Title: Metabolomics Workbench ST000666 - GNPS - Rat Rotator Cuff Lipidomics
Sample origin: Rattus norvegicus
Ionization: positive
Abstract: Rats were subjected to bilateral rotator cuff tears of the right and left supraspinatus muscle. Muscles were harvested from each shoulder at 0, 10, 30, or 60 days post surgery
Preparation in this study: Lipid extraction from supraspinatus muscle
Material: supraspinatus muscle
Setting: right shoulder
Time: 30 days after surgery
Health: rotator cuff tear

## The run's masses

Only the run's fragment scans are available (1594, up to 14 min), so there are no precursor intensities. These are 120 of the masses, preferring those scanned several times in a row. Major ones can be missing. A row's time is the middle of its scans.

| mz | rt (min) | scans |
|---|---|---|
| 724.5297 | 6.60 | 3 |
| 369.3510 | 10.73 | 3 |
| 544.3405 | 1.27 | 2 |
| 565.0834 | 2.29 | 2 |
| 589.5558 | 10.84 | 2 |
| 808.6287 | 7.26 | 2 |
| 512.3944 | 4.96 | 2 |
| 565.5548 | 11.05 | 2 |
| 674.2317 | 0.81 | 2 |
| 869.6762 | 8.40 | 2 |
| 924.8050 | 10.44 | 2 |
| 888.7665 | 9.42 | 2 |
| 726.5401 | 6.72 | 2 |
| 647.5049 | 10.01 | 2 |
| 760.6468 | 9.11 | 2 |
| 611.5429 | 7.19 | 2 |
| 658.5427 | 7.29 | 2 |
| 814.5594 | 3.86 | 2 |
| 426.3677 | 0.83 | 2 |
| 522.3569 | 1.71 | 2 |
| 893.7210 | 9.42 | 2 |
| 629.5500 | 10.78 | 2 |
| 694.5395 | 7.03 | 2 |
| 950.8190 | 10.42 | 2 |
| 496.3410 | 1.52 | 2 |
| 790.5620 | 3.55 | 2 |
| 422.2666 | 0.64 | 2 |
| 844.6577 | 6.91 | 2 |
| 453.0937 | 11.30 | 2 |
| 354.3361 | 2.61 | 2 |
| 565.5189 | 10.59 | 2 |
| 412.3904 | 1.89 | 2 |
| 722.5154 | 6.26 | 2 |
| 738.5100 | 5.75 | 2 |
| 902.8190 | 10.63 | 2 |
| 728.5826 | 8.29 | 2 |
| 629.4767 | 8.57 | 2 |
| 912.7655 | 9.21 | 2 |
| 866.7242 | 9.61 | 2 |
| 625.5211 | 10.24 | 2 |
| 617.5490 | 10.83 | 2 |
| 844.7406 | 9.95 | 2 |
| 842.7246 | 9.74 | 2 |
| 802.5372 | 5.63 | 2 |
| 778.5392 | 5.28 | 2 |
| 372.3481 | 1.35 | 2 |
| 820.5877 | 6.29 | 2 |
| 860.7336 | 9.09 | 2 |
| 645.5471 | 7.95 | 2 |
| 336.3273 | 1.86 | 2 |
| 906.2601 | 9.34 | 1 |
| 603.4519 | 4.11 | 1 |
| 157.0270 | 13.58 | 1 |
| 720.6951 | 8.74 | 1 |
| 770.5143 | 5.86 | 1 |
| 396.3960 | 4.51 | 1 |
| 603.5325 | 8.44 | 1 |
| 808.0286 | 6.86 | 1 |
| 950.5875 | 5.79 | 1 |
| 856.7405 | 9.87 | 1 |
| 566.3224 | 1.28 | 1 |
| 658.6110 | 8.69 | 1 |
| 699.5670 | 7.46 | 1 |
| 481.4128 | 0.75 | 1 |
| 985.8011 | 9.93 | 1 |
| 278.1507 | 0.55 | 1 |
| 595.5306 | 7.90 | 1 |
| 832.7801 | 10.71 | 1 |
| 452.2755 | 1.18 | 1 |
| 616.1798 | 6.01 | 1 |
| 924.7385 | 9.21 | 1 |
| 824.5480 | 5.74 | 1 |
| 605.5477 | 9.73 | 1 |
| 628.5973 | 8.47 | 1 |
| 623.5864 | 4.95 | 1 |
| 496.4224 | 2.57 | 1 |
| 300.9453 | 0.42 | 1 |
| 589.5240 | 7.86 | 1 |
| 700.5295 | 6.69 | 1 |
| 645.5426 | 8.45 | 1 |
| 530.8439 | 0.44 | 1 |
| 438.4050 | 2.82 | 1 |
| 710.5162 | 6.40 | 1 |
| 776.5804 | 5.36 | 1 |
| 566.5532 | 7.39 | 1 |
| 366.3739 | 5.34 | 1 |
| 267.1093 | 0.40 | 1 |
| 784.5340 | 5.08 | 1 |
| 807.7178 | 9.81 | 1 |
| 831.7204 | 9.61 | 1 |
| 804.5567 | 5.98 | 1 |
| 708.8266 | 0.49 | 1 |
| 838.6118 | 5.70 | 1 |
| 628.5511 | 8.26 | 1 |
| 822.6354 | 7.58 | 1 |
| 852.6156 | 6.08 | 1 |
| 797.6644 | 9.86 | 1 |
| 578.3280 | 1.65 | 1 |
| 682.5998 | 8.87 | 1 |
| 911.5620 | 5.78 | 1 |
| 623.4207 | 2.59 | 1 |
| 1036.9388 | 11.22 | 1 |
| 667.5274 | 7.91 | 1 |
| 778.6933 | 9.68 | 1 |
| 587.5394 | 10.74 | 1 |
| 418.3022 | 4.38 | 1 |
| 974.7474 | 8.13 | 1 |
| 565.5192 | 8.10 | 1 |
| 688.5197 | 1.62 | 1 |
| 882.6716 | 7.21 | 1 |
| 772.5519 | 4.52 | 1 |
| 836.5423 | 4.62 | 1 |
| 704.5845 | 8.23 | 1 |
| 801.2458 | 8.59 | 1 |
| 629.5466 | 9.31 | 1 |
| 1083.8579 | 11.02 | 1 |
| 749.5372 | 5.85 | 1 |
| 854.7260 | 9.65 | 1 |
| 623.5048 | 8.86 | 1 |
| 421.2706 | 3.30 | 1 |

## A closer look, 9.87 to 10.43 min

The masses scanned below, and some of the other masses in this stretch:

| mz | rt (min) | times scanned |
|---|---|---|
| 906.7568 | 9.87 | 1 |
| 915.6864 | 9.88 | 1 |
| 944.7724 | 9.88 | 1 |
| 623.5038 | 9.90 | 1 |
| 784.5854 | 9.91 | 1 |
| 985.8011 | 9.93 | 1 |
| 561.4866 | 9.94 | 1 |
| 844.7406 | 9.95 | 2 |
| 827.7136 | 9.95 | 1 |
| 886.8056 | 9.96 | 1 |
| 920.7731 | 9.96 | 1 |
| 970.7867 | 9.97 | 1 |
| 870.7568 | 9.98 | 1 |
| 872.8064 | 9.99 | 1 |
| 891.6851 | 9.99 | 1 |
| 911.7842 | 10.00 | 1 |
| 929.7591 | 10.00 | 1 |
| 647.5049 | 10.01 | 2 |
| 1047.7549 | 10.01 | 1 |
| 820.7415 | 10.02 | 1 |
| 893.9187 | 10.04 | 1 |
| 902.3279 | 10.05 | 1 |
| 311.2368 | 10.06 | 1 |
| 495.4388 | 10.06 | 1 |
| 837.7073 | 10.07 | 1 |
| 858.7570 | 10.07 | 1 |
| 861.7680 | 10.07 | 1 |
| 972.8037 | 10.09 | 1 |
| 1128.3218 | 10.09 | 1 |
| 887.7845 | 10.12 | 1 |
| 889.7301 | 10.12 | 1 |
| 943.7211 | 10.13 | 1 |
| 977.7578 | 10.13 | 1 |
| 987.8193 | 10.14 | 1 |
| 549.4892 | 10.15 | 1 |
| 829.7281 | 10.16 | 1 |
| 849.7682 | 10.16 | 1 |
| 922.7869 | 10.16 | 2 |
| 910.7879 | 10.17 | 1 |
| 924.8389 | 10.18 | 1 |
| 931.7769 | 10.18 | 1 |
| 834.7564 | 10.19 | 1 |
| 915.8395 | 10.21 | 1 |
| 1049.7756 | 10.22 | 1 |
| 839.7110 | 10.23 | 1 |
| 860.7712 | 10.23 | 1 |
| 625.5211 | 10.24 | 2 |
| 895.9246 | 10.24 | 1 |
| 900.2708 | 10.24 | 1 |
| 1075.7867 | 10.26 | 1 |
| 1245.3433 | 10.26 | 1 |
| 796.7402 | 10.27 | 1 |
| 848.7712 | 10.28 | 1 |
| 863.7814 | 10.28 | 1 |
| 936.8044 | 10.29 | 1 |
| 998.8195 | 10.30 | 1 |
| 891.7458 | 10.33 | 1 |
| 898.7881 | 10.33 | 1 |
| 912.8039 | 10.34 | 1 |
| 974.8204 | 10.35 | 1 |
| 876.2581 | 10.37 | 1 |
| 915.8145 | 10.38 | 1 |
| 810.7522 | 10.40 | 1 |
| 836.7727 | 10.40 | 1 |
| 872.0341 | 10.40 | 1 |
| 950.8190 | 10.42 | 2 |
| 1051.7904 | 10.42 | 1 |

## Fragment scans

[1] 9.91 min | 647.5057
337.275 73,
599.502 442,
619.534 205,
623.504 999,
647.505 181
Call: Best ion formula, uncertain: C43H67O4+.

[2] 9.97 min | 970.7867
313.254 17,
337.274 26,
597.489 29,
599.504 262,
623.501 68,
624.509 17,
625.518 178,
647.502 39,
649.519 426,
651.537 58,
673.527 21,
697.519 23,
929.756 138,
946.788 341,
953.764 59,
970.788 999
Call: Ion formula C63H104NO6+; adduct and structure open.
Peaks:
- 313.254 = C22H33O+
- 337.274 = C21H37O3+
- 597.489 = C39H65O4+
- 599.504 = C39H67O4+
- 623.501 = C41H67O4+
- 625.518 = C41H69O4+
- 647.502 = C43H67O4+
- 649.519 = C43H69O4+
- 651.537 = C43H71O4+
- 697.519 = C47H69O4+
- 929.756 = C61H101O6+
- 953.764 = C63H101O6+
- 970.788 = precursor

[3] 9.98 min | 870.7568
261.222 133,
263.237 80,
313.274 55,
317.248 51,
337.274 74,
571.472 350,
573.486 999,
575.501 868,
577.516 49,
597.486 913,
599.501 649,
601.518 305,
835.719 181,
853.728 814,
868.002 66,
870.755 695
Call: triacylglycerol; TG 52:5; C55H96O6; [M+NH4]+. Sum composition; the individual chains are not resolved.
Peaks:
- 261.222 = C18H29O+
- 263.237 = C18H31O+
- 313.274 = C19H37O3+
- 317.248 = C21H33O2+
- 337.274 = C21H37O3+
- 571.472 = C37H63O4+
- 573.486 = C37H65O4+
- 575.501 = C37H67O4+
- 577.516 = C37H69O4+
- 597.486 = C39H65O4+
- 599.501 = C39H67O4+
- 601.518 = C39H69O4+
- 835.719 = C55H95O5+
- 853.728 = C55H97O6+
- 870.755 = precursor

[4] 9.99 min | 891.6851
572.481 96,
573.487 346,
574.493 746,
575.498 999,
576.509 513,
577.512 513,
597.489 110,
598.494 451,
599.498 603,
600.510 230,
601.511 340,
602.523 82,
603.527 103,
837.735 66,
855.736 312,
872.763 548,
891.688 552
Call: Comes out with scan 3, and together they fit one molecule, C55H96O6, as [M+NH4]+ there and [M+K]+ here. That would make the ion C55H96KO6+.
Peaks:
- 573.487 = C37H65O4+
- 574.493 = C37H66O4+•
- 575.498 = C39H68K+
- 576.509 = C37H68O4+•
- 577.512 = C39H70K+
- 598.494 = C39H66O4+•
- 599.498 = C41H68K+
- 600.510 = C39H68O4+•
- 601.511 = C41H70K+
- 603.527 = C41H72K+
- 891.688 = precursor

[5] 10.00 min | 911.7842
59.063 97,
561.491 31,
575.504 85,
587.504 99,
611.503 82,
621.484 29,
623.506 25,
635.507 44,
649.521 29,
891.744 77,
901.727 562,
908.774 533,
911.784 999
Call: Ion formula C57H103N2O6+; adduct and structure open. This ion alone may not settle the call. Much of the strong signal is not assigned to this ion.

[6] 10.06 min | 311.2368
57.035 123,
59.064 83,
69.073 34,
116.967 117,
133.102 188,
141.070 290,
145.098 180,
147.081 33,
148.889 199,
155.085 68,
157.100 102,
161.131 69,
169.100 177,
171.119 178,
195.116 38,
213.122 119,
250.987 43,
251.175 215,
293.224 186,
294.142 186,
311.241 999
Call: By mass alone: 155.085 C12H11+, 141.070 C11H9+. Formula: undetermined. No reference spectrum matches.

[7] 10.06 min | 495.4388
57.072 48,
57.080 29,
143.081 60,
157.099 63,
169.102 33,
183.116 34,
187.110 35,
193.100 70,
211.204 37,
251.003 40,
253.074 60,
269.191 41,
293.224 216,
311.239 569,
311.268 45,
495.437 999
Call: By mass alone: 169.102 C13H13+, 143.081 C6H11N2O2+. Formula: undetermined. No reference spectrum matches.

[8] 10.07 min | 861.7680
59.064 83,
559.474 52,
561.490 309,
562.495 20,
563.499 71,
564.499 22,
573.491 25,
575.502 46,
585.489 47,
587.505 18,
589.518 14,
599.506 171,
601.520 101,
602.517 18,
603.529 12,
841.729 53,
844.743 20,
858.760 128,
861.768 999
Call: Best ion formula, uncertain: C53H101N2O6+. This ion alone may not settle the call.
Peaks:
- 559.474 = C36H63O4+
- 561.490 = C36H65O4+
- 563.499 = C31H67N2O6+
- 564.499 = C35H66NO4+
- 573.491 = C37H65O4+
- 587.505 = C38H67O4+
- 601.520 = C39H69O4+
- 602.517 = C38H68NO4+
- 603.529 = C34H71N2O6+
- 844.743 = C53H98NO6+
- 861.768 = precursor

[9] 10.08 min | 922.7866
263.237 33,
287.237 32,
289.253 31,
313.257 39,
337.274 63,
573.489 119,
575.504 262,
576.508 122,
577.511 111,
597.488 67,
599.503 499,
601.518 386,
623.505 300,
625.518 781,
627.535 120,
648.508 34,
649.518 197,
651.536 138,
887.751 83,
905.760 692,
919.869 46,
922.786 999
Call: Lipid: TG 56:7 (C59H100O6, [M+NH4]+). Only the total of carbons and double bonds is known.
Peaks:
- 263.237 = C18H31O+
- 287.237 = C20H31O+
- 289.253 = C20H33O+
- 337.274 = C21H37O3+
- 573.489 = C37H65O4+
- 575.504 = C37H67O4+
- 597.488 = C39H65O4+
- 599.503 = C39H67O4+
- 601.518 = C39H69O4+
- 623.505 = C41H67O4+
- 625.518 = C41H69O4+
- 627.535 = C41H71O4+
- 649.518 = C43H69O4+
- 651.536 = C43H71O4+
- 887.751 = C59H99O5+
- 905.760 = C59H101O6+
- 922.786 = precursor

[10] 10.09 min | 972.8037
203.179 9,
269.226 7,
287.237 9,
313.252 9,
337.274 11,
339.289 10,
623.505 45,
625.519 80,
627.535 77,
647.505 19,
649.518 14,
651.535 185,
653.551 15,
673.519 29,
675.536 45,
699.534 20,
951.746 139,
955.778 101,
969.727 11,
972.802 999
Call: Lipid: TG 60:10 (C63H102O6, [M+NH4]+). Only the total of carbons and double bonds is known.
Peaks:
- 203.179 = C15H23+
- 269.226 = C20H29+
- 287.237 = C20H31O+
- 313.252 = C22H33O+
- 337.274 = C21H37O3+
- 339.289 = C21H39O3+
- 623.505 = C41H67O4+
- 625.519 = C41H69O4+
- 627.535 = C41H71O4+
- 647.505 = C43H67O4+
- 649.518 = C43H69O4+
- 651.535 = C43H71O4+
- 653.551 = C43H73O4+
- 673.519 = C45H69O4+
- 675.536 = C45H71O4+
- 699.534 = C47H71O4+
- 955.778 = C63H103O6+
- 972.802 = precursor

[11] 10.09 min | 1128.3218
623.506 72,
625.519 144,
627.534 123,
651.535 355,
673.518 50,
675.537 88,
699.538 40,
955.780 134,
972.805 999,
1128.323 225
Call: Likely siloxane background ion. This scan alone may not settle the call.

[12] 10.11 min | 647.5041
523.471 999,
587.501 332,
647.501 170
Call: Ranked ion formulas (unconfirmed): C43H67O4+, score 0.47. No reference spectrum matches.

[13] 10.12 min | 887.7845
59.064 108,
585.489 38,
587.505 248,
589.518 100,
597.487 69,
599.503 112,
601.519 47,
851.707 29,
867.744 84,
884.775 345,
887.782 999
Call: Ion formula C55H103N2O6+; adduct and structure open. This ion alone may not settle the call.
Peaks:
- 585.489 = C38H65O4+
- 587.505 = C38H67O4+
- 597.487 = C34H65N2O6+
- 887.782 = precursor

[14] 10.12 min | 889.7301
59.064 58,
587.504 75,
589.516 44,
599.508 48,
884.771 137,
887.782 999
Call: Best ion formula, uncertain: C58H97O6+. This scan alone may not settle the call. Much of the strong signal is not assigned to this ion.

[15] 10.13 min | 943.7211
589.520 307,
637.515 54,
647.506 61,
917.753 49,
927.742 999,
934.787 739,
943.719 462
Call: Comes out with scan 9, and the two masses fit one molecule, C59H100O6, as [M+NH4]+ there and [M+K]+ here. So this ion is probably C59H100KO6+.

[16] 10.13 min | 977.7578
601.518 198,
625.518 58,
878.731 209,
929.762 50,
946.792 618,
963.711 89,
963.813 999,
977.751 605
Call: Comes out with scan 10, and the two masses fit one molecule, C63H102O6, as [M+NH4]+ there and [M+Na]+ here. So this ion is probably C63H102NaO6+.

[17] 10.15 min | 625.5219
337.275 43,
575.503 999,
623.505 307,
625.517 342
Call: Likely inorganic or metal-containing ion.

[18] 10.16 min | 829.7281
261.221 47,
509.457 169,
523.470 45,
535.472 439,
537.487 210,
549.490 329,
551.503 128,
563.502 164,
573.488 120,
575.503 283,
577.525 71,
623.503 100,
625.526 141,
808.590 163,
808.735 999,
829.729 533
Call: Best ion formula, uncertain: C53H97O6+.
Peaks:
- 261.221 = C18H29O+
- 509.457 = C32H61O4+
- 523.470 = C33H63O4+
- 535.472 = C34H63O4+
- 537.487 = C34H65O4+
- 549.490 = C35H65O4+
- 551.503 = C35H67O4+
- 563.502 = C36H67O4+
- 573.488 = C37H65O4+
- 575.503 = C37H67O4+
- 829.729 = precursor

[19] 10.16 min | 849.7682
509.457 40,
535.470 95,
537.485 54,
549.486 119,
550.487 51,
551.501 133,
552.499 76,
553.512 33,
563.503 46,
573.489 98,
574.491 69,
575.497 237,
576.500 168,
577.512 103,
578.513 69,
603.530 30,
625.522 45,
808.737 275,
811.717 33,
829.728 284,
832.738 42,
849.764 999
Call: Best ion formula, uncertain: C52H101N2O6+. This ion alone may not settle the call.
Peaks:
- 509.457 = C32H61O4+
- 537.485 = C34H65O4+
- 551.501 = C35H67O4+
- 552.499 = C34H66NO4+
- 575.497 = C32H67N2O6+
- 576.500 = C36H66NO4+
- 577.512 = C32H69N2O6+
- 578.513 = C36H68NO4+
- 603.530 = C34H71N2O6+
- 808.737 = C50H98NO6+
- 832.738 = C52H98NO6+
- 849.764 = precursor

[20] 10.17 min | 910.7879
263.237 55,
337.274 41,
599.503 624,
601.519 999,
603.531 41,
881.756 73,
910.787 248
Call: triacylglycerol; TG 55:6; C58H100O6; [M+NH4]+.
Peaks:
- 263.237 = C18H31O+
- 337.274 = C21H37O3+
- 599.503 = C39H67O4+
- 601.519 = C39H69O4+
- 881.756 = C57H101O6+
- 910.787 = precursor

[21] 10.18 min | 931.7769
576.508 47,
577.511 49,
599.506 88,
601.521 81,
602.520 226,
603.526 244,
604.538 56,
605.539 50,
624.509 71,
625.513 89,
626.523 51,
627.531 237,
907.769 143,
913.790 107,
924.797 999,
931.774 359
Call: Best ion formula, uncertain: C61H103O6+. Much of the strong signal is not assigned to this ion.

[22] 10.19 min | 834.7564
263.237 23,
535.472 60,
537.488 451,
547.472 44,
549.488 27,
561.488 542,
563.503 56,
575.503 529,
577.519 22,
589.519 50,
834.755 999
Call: Lipid: TG 49:2 (C52H96O6, [M+NH4]+). Only the total of carbons and double bonds is known.
Peaks:
- 263.237 = C18H31O+
- 535.472 = C34H63O4+
- 537.488 = C34H65O4+
- 547.472 = C35H63O4+
- 549.488 = C35H65O4+
- 561.488 = C36H65O4+
- 563.503 = C36H67O4+
- 575.503 = C37H67O4+
- 577.519 = C37H69O4+
- 589.519 = C38H69O4+
- 834.755 = precursor

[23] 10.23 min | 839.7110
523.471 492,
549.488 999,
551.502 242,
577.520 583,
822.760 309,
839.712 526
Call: Comes out with scan 22, and the two masses fit one molecule, C52H96O6, as [M+NH4]+ there and [M+Na]+ here. The ion is then C52H96NaO6+.

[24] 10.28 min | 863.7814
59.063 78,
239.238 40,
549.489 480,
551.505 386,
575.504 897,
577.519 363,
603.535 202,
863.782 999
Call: Best ion formula, uncertain: C53H103N2O6+. This ion alone may not settle the call.
Peaks:
- 239.238 = C16H31O+
- 549.489 = C35H65O4+
- 551.505 = C35H67O4+
- 575.504 = C37H67O4+
- 603.535 = C39H71O4+
- 863.782 = precursor

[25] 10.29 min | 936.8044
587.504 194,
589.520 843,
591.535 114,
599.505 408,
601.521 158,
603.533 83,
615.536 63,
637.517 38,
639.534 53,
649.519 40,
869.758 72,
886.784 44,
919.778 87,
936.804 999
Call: Level 3: TG 57:7 | C60H102O6 | [M+NH4]+.
Peaks:
- 587.504 = C38H67O4+
- 589.520 = C38H69O4+
- 591.535 = C38H71O4+
- 599.505 = C39H67O4+
- 601.521 = C39H69O4+
- 603.533 = C39H71O4+
- 615.536 = C40H71O4+
- 637.517 = C42H69O4+
- 639.534 = C42H71O4+
- 649.519 = C43H69O4+
- 869.758 = C56H101O6+
- 886.784 = C56H104NO6+
- 919.778 = C60H103O6+
- 936.804 = precursor

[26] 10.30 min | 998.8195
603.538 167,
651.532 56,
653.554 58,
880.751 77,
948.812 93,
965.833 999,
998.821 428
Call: Best ion formula, uncertain: C63H109NNaO6+. This ion alone may not settle the call. Much of the strong signal is not assigned to this ion.

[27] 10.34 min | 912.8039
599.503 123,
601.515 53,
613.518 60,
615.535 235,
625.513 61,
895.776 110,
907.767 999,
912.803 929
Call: Lipid: TG 55:5 (C58H102O6, [M+NH4]+). Sum composition; the individual chains are not resolved.
Peaks:
- 599.503 = C39H67O4+
- 613.518 = C40H69O4+
- 615.535 = C40H71O4+
- 895.776 = C58H103O6+
- 912.803 = precursor

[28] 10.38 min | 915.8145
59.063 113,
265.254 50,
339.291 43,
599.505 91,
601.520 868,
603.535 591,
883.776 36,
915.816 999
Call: Ion formula C57H107N2O6+; adduct and structure open. This ion alone may not settle the call.
Peaks:
- 265.254 = C18H33O+
- 339.291 = C21H39O3+
- 599.505 = C39H67O4+
- 601.520 = C39H69O4+
- 915.816 = precursor

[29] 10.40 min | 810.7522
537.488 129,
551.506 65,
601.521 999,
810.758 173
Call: Ion formula C50H100NO6+; adduct and structure open. Much of the strong signal is not assigned to this ion.

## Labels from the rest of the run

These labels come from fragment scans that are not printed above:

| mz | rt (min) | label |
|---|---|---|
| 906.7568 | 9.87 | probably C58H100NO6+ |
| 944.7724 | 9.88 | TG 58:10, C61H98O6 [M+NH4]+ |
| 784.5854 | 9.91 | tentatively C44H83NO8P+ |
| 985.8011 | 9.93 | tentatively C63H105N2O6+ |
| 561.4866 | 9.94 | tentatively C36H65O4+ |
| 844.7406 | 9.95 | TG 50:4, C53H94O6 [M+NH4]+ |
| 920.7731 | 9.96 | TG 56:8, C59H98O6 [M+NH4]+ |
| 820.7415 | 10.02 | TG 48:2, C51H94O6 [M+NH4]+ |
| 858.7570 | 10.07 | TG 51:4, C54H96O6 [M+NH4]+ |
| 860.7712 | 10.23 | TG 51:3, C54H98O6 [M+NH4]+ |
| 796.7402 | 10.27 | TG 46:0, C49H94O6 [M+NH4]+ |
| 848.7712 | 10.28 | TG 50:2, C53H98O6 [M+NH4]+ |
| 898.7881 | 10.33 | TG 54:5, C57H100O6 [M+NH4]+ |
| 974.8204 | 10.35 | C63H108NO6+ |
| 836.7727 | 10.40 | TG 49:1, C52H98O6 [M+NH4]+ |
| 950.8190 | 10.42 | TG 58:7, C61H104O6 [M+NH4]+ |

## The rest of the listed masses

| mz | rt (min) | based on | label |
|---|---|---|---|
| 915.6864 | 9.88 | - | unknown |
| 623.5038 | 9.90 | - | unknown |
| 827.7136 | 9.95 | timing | probably [M+H]+ of the molecule that gives 844.7406 (TG 50:4) |
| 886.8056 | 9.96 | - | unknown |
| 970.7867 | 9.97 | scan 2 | C63H104NO6+ |
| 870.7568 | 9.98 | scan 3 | TG 52:5, C55H96O6 [M+NH4]+ |
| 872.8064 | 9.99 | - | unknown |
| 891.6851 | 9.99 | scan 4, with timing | probably [M+K]+ of the molecule that gives 870.7568 (TG 52:5) |
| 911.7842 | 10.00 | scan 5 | probably C57H103N2O6+ (the spectrum may be mixed) |
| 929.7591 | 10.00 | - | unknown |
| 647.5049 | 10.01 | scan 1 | tentatively C43H67O4+ |
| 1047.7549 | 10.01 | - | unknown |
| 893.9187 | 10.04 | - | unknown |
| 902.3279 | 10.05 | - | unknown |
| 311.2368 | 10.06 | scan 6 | unknown |
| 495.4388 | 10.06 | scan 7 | unknown |
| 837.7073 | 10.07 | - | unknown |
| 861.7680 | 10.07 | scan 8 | tentatively C53H101N2O6+ |
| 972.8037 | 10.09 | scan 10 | TG 60:10, C63H102O6 [M+NH4]+ |
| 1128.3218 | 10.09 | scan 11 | probably a siloxane background ion |
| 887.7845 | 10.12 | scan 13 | probably C55H103N2O6+ |
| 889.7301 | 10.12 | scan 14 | tentatively C58H97O6+ (the spectrum may be mixed) |
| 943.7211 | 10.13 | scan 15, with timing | probably [M+K]+ of the molecule that gives 922.7869 (TG 56:7) |
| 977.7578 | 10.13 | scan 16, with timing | probably [M+Na]+ of the molecule that gives 972.8037 (TG 60:10) |
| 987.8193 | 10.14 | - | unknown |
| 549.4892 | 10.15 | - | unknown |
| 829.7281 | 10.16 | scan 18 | tentatively C53H97O6+ |
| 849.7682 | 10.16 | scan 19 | tentatively C52H101N2O6+ |
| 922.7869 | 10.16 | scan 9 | TG 56:7, C59H100O6 [M+NH4]+ |
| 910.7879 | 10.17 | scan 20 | TG 55:6, C58H100O6 [M+NH4]+ |
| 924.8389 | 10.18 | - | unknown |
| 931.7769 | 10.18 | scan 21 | tentatively C61H103O6+ (the spectrum may be mixed) |
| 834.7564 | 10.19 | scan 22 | TG 49:2, C52H96O6 [M+NH4]+ |
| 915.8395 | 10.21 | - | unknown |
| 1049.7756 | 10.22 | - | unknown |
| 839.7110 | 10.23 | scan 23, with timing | probably [M+Na]+ of the molecule that gives 834.7564 (TG 49:2) |
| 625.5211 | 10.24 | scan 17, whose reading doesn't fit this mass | unknown |
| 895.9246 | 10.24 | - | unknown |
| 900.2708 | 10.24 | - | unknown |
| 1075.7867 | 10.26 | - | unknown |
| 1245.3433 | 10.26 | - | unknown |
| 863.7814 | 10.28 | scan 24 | tentatively C53H103N2O6+ |
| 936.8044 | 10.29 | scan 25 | TG 57:7, C60H102O6 [M+NH4]+ |
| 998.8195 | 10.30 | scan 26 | tentatively C63H109NNaO6+ (the spectrum may be mixed) |
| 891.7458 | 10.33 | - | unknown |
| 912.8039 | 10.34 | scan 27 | TG 55:5, C58H102O6 [M+NH4]+ |
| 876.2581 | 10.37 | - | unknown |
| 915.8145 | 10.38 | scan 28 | probably C57H107N2O6+ |
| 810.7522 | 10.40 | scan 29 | probably C50H100NO6+ (the spectrum may be mixed) |
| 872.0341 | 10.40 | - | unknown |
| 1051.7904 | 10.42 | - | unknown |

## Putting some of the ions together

- At 9.95 min, 2 masses probably come from one molecule, TG 50:4 (C53H94O6): 844.7406 [M+NH4]+ and 827.7136 [M+H]+.
- At 9.98 min, 2 masses probably come from one molecule, TG 52:5 (C55H96O6): 870.7568 [M+NH4]+ and 891.6851 [M+K]+.
- At 10.09 min, 2 masses probably come from one molecule, TG 60:10 (C63H102O6): 972.8037 [M+NH4]+ and 977.7578 [M+Na]+.
- At 10.16 min, 2 masses probably come from one molecule, TG 56:7 (C59H100O6): 922.7869 [M+NH4]+ and 943.7211 [M+K]+.
- At 10.19 min, 2 masses probably come from one molecule, TG 49:2 (C52H96O6): 834.7564 [M+NH4]+ and 839.7110 [M+Na]+.